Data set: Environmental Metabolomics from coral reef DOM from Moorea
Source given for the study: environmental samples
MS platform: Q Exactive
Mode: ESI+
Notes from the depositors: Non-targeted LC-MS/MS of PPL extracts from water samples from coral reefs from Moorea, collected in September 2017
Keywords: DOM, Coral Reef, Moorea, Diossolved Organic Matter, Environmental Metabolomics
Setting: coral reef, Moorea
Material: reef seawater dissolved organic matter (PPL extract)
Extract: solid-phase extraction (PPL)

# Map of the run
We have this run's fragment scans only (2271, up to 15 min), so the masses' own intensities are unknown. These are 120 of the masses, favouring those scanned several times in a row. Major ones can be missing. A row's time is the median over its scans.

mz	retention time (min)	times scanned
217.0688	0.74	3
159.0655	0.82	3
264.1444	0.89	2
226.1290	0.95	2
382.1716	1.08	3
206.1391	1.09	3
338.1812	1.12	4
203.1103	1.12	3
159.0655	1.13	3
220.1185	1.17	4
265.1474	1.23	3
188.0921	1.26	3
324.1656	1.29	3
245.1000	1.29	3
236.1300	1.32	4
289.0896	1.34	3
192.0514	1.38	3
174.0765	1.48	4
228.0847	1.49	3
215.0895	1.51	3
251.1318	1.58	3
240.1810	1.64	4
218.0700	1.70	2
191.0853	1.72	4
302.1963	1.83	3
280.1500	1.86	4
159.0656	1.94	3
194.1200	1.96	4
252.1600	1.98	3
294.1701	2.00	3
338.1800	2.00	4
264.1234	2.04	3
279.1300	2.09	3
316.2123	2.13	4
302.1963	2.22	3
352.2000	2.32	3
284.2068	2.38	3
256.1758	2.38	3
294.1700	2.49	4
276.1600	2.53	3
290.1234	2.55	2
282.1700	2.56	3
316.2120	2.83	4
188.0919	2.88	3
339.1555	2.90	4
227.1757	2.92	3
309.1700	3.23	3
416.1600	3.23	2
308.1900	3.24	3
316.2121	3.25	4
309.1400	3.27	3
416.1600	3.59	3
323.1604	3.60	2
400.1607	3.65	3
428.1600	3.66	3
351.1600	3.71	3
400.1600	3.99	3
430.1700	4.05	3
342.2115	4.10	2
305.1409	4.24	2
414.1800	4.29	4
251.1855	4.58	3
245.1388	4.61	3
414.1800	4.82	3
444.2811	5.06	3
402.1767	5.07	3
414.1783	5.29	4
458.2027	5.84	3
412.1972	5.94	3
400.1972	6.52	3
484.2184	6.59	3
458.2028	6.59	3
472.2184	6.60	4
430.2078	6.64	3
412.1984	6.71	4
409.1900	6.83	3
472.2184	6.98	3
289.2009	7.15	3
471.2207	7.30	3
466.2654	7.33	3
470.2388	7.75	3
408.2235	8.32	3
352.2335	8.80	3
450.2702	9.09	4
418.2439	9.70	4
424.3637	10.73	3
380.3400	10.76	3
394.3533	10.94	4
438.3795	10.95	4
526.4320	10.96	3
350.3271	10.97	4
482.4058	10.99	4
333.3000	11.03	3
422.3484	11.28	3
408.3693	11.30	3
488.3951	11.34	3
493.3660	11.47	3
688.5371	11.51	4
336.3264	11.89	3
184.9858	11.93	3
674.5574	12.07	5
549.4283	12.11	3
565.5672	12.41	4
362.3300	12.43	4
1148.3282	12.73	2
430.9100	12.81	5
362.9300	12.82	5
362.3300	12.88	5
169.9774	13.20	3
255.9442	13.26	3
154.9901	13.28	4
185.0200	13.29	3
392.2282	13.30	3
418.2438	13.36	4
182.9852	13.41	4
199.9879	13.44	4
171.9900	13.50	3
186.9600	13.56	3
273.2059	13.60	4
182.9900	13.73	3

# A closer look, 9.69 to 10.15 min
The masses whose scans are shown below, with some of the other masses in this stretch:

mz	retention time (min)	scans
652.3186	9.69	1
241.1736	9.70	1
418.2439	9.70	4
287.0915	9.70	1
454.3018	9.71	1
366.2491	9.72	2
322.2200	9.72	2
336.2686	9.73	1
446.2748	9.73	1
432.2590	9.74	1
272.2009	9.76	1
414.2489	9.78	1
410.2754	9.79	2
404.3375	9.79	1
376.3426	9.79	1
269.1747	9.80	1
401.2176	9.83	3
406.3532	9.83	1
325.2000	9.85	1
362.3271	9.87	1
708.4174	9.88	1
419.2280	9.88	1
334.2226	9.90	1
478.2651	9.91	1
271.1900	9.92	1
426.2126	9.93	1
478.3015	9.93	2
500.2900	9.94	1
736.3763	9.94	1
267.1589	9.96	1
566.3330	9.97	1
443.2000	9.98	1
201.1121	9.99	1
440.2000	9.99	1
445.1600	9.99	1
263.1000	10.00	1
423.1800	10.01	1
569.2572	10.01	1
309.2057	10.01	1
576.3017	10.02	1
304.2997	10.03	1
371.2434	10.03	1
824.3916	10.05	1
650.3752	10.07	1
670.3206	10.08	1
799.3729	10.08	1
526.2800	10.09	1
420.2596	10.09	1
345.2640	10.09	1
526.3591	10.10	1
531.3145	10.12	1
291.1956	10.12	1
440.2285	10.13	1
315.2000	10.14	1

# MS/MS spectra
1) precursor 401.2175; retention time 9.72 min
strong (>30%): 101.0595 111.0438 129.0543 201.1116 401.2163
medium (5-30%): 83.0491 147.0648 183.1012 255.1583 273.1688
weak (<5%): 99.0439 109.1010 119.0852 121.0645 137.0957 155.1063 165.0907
Ion formula C20H33O8+; adduct and structure open.
Assigned peaks:
- m/z 83.0491 C5H7O+
- m/z 101.0595 C5H9O2+
- m/z 111.0438 C6H7O2+
- m/z 129.0543 C6H9O3+
- m/z 137.0957 C9H13O+
- m/z 147.0648 C6H11O4+
- m/z 165.0907 C10H13O2+
- m/z 183.1012 C10H15O3+
- m/z 201.1116 C10H17O4+
- m/z 401.2163 C20H33O8+ precursor

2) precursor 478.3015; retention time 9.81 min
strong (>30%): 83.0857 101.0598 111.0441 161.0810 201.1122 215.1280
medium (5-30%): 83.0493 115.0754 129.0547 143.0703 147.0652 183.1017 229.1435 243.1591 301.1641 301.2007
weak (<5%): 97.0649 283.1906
Likely formula C23H40O9 ([M+NH4]+, ion C23H44NO9+).
Assigned peaks:
- m/z 83.0493 C5H7O+
- m/z 83.0857 C6H11+
- m/z 97.0649 C6H9O+
- m/z 101.0598 C5H9O2+
- m/z 111.0441 C6H7O2+
- m/z 115.0754 C6H11O2+
- m/z 129.0547 C6H9O3+
- m/z 143.0703 C7H11O3+
- m/z 147.0652 C6H11O4+
- m/z 161.0810 C7H13O4+
- m/z 183.1017 C10H15O3+
- m/z 201.1122 C10H17O4+
- m/z 215.1280 C11H19O4+
- m/z 229.1435 C12H21O4+
- m/z 243.1591 C13H23O4+
- m/z 283.1906 C16H27O4+
- m/z 301.1641 C15H25O6+
- m/z 301.2007 C16H29O5+

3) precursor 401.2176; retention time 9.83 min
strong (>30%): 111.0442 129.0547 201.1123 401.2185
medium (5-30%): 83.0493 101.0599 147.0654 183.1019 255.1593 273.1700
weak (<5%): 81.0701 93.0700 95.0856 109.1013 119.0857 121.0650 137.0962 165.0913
Ion formula C20H33O8+; adduct and structure open.
Assigned peaks:
- m/z 83.0493 C5H7O+
- m/z 101.0599 C5H9O2+
- m/z 111.0442 C6H7O2+
- m/z 129.0547 C6H9O3+
- m/z 147.0654 C6H11O4+
- m/z 183.1019 C10H15O3+
- m/z 201.1123 C10H17O4+
- m/z 255.1593 C14H23O4+
- m/z 273.1700 C14H25O5+
- m/z 401.2185 C20H33O8+ precursor

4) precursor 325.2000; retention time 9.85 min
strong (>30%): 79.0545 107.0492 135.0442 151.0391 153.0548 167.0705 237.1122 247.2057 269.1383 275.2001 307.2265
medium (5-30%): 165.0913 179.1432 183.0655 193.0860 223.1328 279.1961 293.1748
Likely formula C18H28O5 ([M+H]+, ion C18H29O5+).
Assigned peaks:
- m/z 79.0545 C6H7+
- m/z 107.0492 C7H7O+
- m/z 135.0442 C8H7O2+
- m/z 151.0391 C8H7O3+
- m/z 153.0548 C8H9O3+
- m/z 165.0913 C10H13O2+
- m/z 167.0705 C9H11O3+
- m/z 179.1432 C12H19O+
- m/z 183.0655 C9H11O4+
- m/z 193.0860 C11H13O3+
- m/z 223.1328 C13H19O3+
- m/z 237.1122 C13H17O4+ (loss of C5H12O)
- m/z 247.2057 C17H27O+ (loss of CH2O4)
- m/z 269.1383 C14H21O5+ (loss of C4H8)
- m/z 279.1961 C17H27O3+ (loss of CH2O2)
- m/z 293.1748 C17H25O4+ (loss of CH4O)

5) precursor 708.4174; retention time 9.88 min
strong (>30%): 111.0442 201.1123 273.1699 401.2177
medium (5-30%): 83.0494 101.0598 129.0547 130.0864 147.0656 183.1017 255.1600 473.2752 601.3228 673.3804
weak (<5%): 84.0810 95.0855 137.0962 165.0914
Likely formula C34H58O14 ([M+NH4]+, ion C34H62NO14+).
Assigned peaks:
- m/z 83.0494 C5H7O+
- m/z 101.0598 C5H9O2+
- m/z 111.0442 C6H7O2+
- m/z 129.0547 C6H9O3+
- m/z 147.0656 C6H11O4+
- m/z 165.0914 C10H13O2+
- m/z 183.1017 C10H15O3+
- m/z 201.1123 C10H17O4+
- m/z 255.1600 C14H23O4+
- m/z 273.1699 C14H25O5+
- m/z 401.2177 C20H33O8+
- m/z 473.2752 C24H41O9+
- m/z 673.3804 C34H57O13+ (loss of H2O + NH3)

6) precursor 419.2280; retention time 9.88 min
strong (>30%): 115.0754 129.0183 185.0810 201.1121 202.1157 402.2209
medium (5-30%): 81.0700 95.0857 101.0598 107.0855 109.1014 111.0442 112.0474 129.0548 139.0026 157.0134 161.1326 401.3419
Likely formula C20H34O9 ([M+H]+, ion C20H35O9+).
Assigned peaks:
- m/z 81.0700 C6H9+
- m/z 95.0857 C7H11+
- m/z 101.0598 C5H9O2+
- m/z 107.0855 C8H11+
- m/z 109.1014 C8H13+
- m/z 111.0442 C6H7O2+
- m/z 115.0754 C6H11O2+
- m/z 129.0183 C5H5O4+
- m/z 129.0548 C6H9O3+
- m/z 157.0134 C6H5O5+
- m/z 161.1326 C12H17+
- m/z 185.0810 C9H13O4+
- m/z 201.1121 C10H17O4+
Structure candidates for C20H34O9 [M+H]+, most likely first:
- 0.09 CCCCOC(=O)COC(=O)CC(O)(CC(=O)OCCCC)C(=O)OCCCC
- 0.07 CCCCOC(=O)COC(=O)C(O)(CC(=O)OCCCC)CC(=O)OCCCC
- 0.84 none of these

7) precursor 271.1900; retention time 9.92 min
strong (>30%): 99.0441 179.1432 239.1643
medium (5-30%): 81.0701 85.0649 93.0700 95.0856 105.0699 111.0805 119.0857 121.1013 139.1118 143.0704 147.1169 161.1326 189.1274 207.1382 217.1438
Likely formula C15H26O4 ([M+H]+, ion C15H27O4+).
Assigned peaks:
- m/z 81.0701 C6H9+
- m/z 85.0649 C5H9O+
- m/z 93.0700 C7H9+
- m/z 95.0856 C7H11+
- m/z 99.0441 C5H7O2+
- m/z 105.0699 C8H9+
- m/z 111.0805 C7H11O+
- m/z 119.0857 C9H11+
- m/z 121.1013 C9H13+
- m/z 139.1118 C9H15O+
- m/z 143.0704 C7H11O3+
- m/z 147.1169 C11H15+
- m/z 161.1326 C12H17+
- m/z 179.1432 C12H19O+ (loss of C3H8O3)
- m/z 189.1274 C13H17O+
- m/z 207.1382 C13H19O2+
- m/z 217.1438 C11H21O4+ (loss of C4H6)
- m/z 239.1643 C14H23O3+ (loss of CH4O)

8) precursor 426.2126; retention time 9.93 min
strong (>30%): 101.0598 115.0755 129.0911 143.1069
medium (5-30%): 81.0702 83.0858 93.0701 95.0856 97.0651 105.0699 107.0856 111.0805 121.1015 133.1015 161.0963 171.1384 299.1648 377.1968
Formula candidates: C21H32NO8+ 0.87. If right, neutral C21H28O8, [M+NH4]+. If C21H32NO8+: fragment formulas: 299.1648 C19H23O3+, 171.1384 C10H19O2+, 161.0963 C11H13O+, 143.1069 C8H15O2+, 133.1015 C10H13+, 129.0911 C7H13O2+, 121.1015 C9H13+, 115.0755 C6H11O2+, 111.0805 C7H11O+, 107.0856 C8H11+, 105.0699 C8H9+, 101.0598 C5H9O2+, 97.0651 C6H9O+, 95.0856 C7H11+, 93.0701 C7H9+, 83.0858 C6H11+, 81.0702 C6H9+.

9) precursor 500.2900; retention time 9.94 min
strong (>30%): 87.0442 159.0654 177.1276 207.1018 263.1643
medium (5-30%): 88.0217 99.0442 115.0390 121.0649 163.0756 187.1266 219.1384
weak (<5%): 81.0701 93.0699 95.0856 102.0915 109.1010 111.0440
Low-mass fragments fit 159.0654 C7H11O4+, 121.0649 C8H9O+, 115.0390 C5H7O3+, 99.0442 C5H7O2+, 87.0442 C4H7O2+.

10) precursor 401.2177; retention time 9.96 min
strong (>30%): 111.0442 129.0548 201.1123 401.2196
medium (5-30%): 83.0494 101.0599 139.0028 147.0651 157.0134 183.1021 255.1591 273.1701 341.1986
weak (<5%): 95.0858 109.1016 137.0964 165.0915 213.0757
Ion formula C20H33O8+; adduct and structure open.
Assigned peaks:
- m/z 83.0494 C5H7O+
- m/z 95.0858 C7H11+
- m/z 101.0599 C5H9O2+
- m/z 109.1016 C8H13+
- m/z 111.0442 C6H7O2+
- m/z 129.0548 C6H9O3+
- m/z 147.0651 C6H11O4+
- m/z 157.0134 C6H5O5+
- m/z 165.0915 C10H13O2+
- m/z 183.1021 C10H15O3+
- m/z 201.1123 C10H17O4+
- m/z 255.1591 C14H23O4+
- m/z 273.1701 C14H25O5+
- m/z 401.2196 C20H33O8+ precursor

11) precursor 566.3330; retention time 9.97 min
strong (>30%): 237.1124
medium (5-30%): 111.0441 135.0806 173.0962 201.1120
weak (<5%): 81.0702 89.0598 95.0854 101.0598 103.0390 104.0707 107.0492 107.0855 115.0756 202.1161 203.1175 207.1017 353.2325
Ion formula probably C30H48NO9+.
Assigned peaks:
- m/z 89.0598 C4H9O2+
- m/z 103.0390 C4H7O3+
- m/z 111.0441 C6H7O2+
- m/z 135.0806 C9H11O+
- m/z 173.0962 C12H13O+
- m/z 201.1120 C10H17O4+
- m/z 237.1124 C13H17O4+

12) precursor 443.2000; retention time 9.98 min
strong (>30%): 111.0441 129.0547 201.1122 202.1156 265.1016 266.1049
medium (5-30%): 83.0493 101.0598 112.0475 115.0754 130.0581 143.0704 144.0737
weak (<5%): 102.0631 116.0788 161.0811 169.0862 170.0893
Low-mass fragments fit 143.0704 C7H11O3+, 129.0547 C6H9O3+, 115.0754 C6H11O2+, 111.0441 C6H7O2+, 101.0598 C5H9O2+, 83.0493 C5H7O+.

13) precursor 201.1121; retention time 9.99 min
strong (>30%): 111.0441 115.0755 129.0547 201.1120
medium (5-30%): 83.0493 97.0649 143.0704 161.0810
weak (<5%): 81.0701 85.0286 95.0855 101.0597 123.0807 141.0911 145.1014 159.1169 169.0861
Ion formula C10H17O4+; adduct and structure open. May be an in-source fragment.
Assigned peaks:
- m/z 83.0493 C5H7O+
- m/z 97.0649 C6H9O+
- m/z 111.0441 C6H7O2+ (loss of C4H10O2)
- m/z 115.0755 C6H11O2+ (loss of C4H6O2)
- m/z 129.0547 C6H9O3+ (loss of C4H8O)
- m/z 143.0704 C7H11O3+ (loss of C3H6O)
- m/z 161.0810 C7H13O4+ (loss of C3H4)
- m/z 169.0861 C9H13O3+ (loss of CH4O)
- m/z 201.1120 C10H17O4+ precursor

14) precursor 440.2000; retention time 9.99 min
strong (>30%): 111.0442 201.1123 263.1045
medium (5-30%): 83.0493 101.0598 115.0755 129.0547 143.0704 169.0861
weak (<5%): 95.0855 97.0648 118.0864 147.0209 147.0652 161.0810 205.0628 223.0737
Low-mass fragments fit 169.0861 C9H13O3+, 143.0704 C7H11O3+, 129.0547 C6H9O3+, 115.0755 C6H11O2+, 111.0442 C6H7O2+, 101.0598 C5H9O2+, 83.0493 C5H7O+.

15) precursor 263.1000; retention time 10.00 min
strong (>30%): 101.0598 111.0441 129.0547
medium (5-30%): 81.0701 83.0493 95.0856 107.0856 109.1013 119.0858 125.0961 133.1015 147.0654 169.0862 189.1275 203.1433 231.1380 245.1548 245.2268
Low-mass fragments fit 169.0862 C9H13O3+, 147.0654 C6H11O4+, 129.0547 C6H9O3+, 125.0961 C8H13O+, 111.0441 C6H7O2+, 109.1013 C8H13+, 107.0856 C8H11+, 101.0598 C5H9O2+, 95.0856 C7H11+, 83.0493 C5H7O+, 81.0701 C6H9+.

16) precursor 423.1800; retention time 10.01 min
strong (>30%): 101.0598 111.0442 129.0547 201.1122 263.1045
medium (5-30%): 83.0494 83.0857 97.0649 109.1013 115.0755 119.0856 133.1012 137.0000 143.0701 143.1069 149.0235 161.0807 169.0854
Likely formula C19H31ClO8 ([M+H]+, ion C19H32ClO8+). Another ion of the same compound would help confirm this.
Assigned peaks:
- m/z 83.0494 C5H7O+
- m/z 83.0857 C6H11+
- m/z 97.0649 C6H9O+
- m/z 101.0598 C5H9O2+
- m/z 109.1013 C8H13+
- m/z 111.0442 C6H7O2+
- m/z 115.0755 C6H11O2+
- m/z 119.0856 C9H11+
- m/z 129.0547 C6H9O3+
- m/z 133.1012 C10H13+
- m/z 137.0000 C4H6ClO3+
- m/z 143.0701 C7H11O3+
- m/z 143.1069 C8H15O2+
- m/z 149.0235 C8H5O3+
- m/z 161.0807 C7H13O4+
- m/z 169.0854 C9H13O3+
- m/z 201.1122 C10H17O4+
- m/z 263.1045 C12H20ClO4+

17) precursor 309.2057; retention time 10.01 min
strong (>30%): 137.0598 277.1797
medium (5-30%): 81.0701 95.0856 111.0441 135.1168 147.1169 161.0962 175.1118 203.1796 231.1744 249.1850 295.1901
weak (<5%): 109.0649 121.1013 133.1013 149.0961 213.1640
Likely formula C18H28O4 ([M+H]+, ion C18H29O4+).
Assigned peaks:
- m/z 81.0701 C6H9+
- m/z 95.0856 C7H11+
- m/z 109.0649 C7H9O+
- m/z 111.0441 C6H7O2+
- m/z 121.1013 C9H13+
- m/z 133.1013 C10H13+
- m/z 135.1168 C10H15+
- m/z 137.0598 C8H9O2+
- m/z 147.1169 C11H15+
- m/z 149.0961 C10H13O+
- m/z 161.0962 C11H13O+
- m/z 175.1118 C12H15O+
- m/z 203.1796 C15H23+
- m/z 213.1640 C16H21+
- m/z 231.1744 C16H23O+ (loss of C2H6O3)
- m/z 249.1850 C16H25O2+ (loss of C2H4O2)
- m/z 277.1797 C17H25O3+ (loss of CH4O)
- m/z 295.1901 C17H27O4+ (loss of CH2)

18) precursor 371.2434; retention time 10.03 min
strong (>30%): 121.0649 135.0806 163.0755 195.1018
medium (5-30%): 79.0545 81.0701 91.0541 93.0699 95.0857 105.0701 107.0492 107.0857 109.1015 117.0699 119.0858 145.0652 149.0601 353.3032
Likely formula C20H34O6 ([M+H]+, ion C20H35O6+).
Assigned peaks:
- m/z 79.0545 C6H7+
- m/z 81.0701 C6H9+
- m/z 91.0541 C7H7+
- m/z 93.0699 C7H9+
- m/z 95.0857 C7H11+
- m/z 105.0701 C8H9+
- m/z 107.0492 C7H7O+
- m/z 107.0857 C8H11+
- m/z 109.1015 C8H13+
- m/z 117.0699 C9H9+
- m/z 119.0858 C9H11+
- m/z 121.0649 C8H9O+
- m/z 135.0806 C9H11O+
- m/z 145.0652 C10H9O+
- m/z 149.0601 C9H9O2+
- m/z 163.0755 C10H11O2+
- m/z 195.1018 C11H15O3+

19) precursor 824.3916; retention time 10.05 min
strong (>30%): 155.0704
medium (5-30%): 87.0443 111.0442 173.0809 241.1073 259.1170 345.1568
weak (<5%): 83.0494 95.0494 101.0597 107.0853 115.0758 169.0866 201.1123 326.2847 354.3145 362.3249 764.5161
Likely formula C37H58O19 ([M+NH4]+, ion C37H62NO19+).
Assigned peaks:
- m/z 87.0443 C4H7O2+
- m/z 101.0597 C5H9O2+
- m/z 111.0442 C6H7O2+
- m/z 155.0704 C8H11O3+
- m/z 173.0809 C8H13O4+
- m/z 201.1123 C10H17O4+
- m/z 241.1073 C12H17O5+
- m/z 259.1170 C12H19O6+
Structure candidates for C37H58O19 [M+NH4]+, most likely first:
- 0.11 COC(=O)CC(C)OC(=O)CC(C)OC(=O)CC(C)OC(=O)CC(C)OC(=O)CC(C)OC(=O)CC(C)OC(=O)CC(C)OC(=O)CC(C)OC(=O)CC(C)O (in silico)
- 0.89 none of these

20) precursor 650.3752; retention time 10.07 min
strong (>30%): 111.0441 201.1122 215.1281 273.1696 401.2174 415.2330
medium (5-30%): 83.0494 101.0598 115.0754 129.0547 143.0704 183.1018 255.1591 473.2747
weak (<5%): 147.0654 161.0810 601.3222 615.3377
Likely formula C31H52O13 ([M+NH4]+, ion C31H56NO13+).
Assigned peaks:
- m/z 83.0494 C5H7O+
- m/z 101.0598 C5H9O2+
- m/z 111.0441 C6H7O2+
- m/z 115.0754 C6H11O2+
- m/z 129.0547 C6H9O3+
- m/z 143.0704 C7H11O3+
- m/z 161.0810 C7H13O4+
- m/z 183.1018 C10H15O3+
- m/z 201.1122 C10H17O4+
- m/z 215.1281 C11H19O4+
- m/z 255.1591 C14H23O4+
- m/z 273.1696 C14H25O5+
- m/z 401.2174 C20H33O8+
- m/z 415.2330 C21H35O8+
- m/z 473.2747 C24H41O9+

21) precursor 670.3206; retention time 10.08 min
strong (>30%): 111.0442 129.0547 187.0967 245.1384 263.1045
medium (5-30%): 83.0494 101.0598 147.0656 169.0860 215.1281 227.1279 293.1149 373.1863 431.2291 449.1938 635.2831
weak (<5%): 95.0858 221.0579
Formula candidates: C29H53NO14P+ 0.50; C34H49NNaO11+ 0.12. If C29H53NO14P+: peaks explained: 635.2831 C29H48O13P+, 449.1938 C20H34O9P+, 431.2291 C21H35O9+, 373.1863 C18H29O8+, 293.1149 C12H22O6P+, 263.1045 C11H20O5P+, 245.1384 C12H21O5+, 227.1279 C12H19O4+, 221.0579 C8H14O5P+, 215.1281 C11H19O4+, 187.0967 C9H15O4+, 169.0860 C9H13O3+, 147.0656 C6H11O4+, 129.0547 C6H9O3+, 111.0442 C6H7O2+, 101.0598 C5H9O2+, 95.0858 C7H11+, 83.0494 C5H7O+.

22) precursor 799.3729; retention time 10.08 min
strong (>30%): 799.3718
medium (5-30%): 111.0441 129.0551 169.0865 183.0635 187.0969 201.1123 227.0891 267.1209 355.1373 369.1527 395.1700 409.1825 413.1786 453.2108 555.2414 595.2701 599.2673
Likely formula C37H60O17 ([M+Na]+, ion C37H60NaO17+).
Assigned peaks:
- m/z 111.0441 C6H7O2+
- m/z 129.0551 C6H9O3+
- m/z 169.0865 C9H13O3+
- m/z 183.0635 C7H12NaO4+
- m/z 187.0969 C9H15O4+
- m/z 201.1123 C10H17O4+
- m/z 227.0891 C9H16NaO5+
- m/z 267.1209 C12H20NaO5+
- m/z 355.1373 C15H24NaO8+
- m/z 369.1527 C16H26NaO8+
- m/z 395.1700 C20H27O8+
- m/z 409.1825 C19H30NaO8+
- m/z 413.1786 C18H30NaO9+
- m/z 453.2108 C21H34NaO9+
- m/z 555.2414 C25H40NaO12+
- m/z 599.2673 C27H44NaO13+
- m/z 799.3718 C37H60NaO17+ precursor

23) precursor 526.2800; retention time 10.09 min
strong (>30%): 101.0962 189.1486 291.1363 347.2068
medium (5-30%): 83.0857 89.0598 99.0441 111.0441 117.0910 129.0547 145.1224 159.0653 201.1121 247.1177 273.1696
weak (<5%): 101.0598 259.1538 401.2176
Formula candidates: C30H40NO7+ 0.79. If C30H40NO7+: fragments: 347.2068 C17H31O7+, 273.1696 C14H25O5+, 247.1177 C11H19O6+, 201.1121 C10H17O4+, 189.1486 C10H21O3+, 159.0653 C7H11O4+, 145.1224 C8H17O2+, 129.0547 C6H9O3+, 117.0910 C6H13O2+, 111.0441 C6H7O2+, 101.0962 C6H13O+, 99.0441 C5H7O2+, 83.0857 C6H11+.

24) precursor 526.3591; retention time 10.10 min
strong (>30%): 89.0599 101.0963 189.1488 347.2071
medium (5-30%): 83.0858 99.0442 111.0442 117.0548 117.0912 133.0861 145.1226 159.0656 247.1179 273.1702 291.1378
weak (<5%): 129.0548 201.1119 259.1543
Tentatively bis[2-[2-(2-butoxyethoxy)ethoxy]ethyl] pentanedioate, CCCCOCCOCCOCCOC(=O)CCCC(=O)OCCOCCOCCOCCCC or a related isomer (C25H48O10, [M+NH4]+).
Assigned peaks:
- m/z 83.0858 C6H11+
- m/z 89.0599 C4H9O2+
- m/z 99.0442 C5H7O2+
- m/z 101.0963 C6H13O+
- m/z 111.0442 C6H7O2+
- m/z 117.0548 C5H9O3+
- m/z 117.0912 C6H13O2+
- m/z 129.0548 C6H9O3+
- m/z 133.0861 C6H13O3+
- m/z 145.1226 C8H17O2+
- m/z 159.0656 C7H11O4+
- m/z 189.1488 C10H21O3+
- m/z 247.1179 C11H19O6+
- m/z 273.1702 C14H25O5+
Structure candidates for C25H48O10 [M+NH4]+, most likely first:
- 0.18 bis[2-[2-(2-butoxyethoxy)ethoxy]ethyl] pentanedioate, CCCCOCCOCCOCCOC(=O)CCCC(=O)OCCOCCOCCOCCCC
- 0.82 none of these

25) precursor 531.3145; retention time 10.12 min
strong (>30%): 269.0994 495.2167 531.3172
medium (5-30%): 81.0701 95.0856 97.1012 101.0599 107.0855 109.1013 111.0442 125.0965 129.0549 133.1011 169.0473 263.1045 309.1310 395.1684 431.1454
Elutes with scan 24, and together they fit one molecule, C25H48O10, as [M+NH4]+ there and [M+Na]+ here. So this ion is probably C25H48NaO10+.

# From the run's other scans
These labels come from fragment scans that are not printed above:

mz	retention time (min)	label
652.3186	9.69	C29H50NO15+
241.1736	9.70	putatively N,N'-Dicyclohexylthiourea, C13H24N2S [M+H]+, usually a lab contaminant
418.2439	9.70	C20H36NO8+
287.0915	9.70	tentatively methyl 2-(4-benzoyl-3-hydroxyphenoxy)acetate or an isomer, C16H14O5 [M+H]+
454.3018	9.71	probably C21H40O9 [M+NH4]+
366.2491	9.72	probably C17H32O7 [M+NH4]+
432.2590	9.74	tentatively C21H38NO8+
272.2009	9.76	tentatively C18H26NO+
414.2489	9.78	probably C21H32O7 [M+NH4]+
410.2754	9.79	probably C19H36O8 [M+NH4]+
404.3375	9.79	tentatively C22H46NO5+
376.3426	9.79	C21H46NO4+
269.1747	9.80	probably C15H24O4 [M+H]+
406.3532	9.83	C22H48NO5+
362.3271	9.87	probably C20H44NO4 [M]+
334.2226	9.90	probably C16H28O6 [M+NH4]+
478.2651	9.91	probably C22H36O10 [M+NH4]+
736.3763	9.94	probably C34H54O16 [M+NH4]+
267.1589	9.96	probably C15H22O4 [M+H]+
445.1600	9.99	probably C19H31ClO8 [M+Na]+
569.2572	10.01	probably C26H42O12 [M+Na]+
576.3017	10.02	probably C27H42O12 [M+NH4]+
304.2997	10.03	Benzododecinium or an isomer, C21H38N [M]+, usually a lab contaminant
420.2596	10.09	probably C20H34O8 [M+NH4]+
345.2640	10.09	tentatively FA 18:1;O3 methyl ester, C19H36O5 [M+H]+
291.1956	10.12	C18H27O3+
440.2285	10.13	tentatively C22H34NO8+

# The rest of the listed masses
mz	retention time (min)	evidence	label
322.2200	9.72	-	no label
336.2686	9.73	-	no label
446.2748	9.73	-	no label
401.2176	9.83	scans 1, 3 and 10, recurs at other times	C20H33O8+ (perhaps background, or a peak's tail)
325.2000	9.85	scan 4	probably C18H28O5 [M+H]+
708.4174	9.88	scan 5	probably C34H58O14 [M+NH4]+
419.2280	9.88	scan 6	probably C20H34O9 [M+H]+
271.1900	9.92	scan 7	probably C15H26O4 [M+H]+
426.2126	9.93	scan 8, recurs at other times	no label (perhaps background, or a peak's tail)
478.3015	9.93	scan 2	probably C23H40O9 [M+NH4]+
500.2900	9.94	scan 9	no label
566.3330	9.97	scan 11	tentatively C30H48NO9+
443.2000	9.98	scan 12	no label
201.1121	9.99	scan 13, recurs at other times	C10H17O4+ (perhaps background, or a peak's tail)
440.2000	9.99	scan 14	no label
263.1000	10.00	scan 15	no label
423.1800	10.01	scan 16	probably C19H31ClO8 [M+H]+
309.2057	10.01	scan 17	probably C18H28O4 [M+H]+
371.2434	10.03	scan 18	probably C20H34O6 [M+H]+
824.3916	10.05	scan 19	probably C37H58O19 [M+NH4]+
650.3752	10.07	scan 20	probably C31H52O13 [M+NH4]+
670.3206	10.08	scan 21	no label
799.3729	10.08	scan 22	probably C37H60O17 [M+Na]+
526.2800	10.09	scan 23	no label
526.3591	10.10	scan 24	tentatively bis[2-[2-(2-butoxyethoxy)ethoxy]ethyl] pentanedioate or an isomer, C25H48O10 [M+NH4]+, usually a lab contaminant
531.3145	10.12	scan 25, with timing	probably [M+Na]+ of the molecule that gives 526.3591 (C25H48O10), usually a lab contaminant
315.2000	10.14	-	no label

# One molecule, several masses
- At 10.10 min, 2 masses probably come from one molecule, tentatively bis[2-[2-(2-butoxyethoxy)ethoxy]ethyl] pentanedioate or an isomer (C25H48O10), usually a lab contaminant: 526.3591 [M+NH4]+ and 531.3145 [M+Na]+.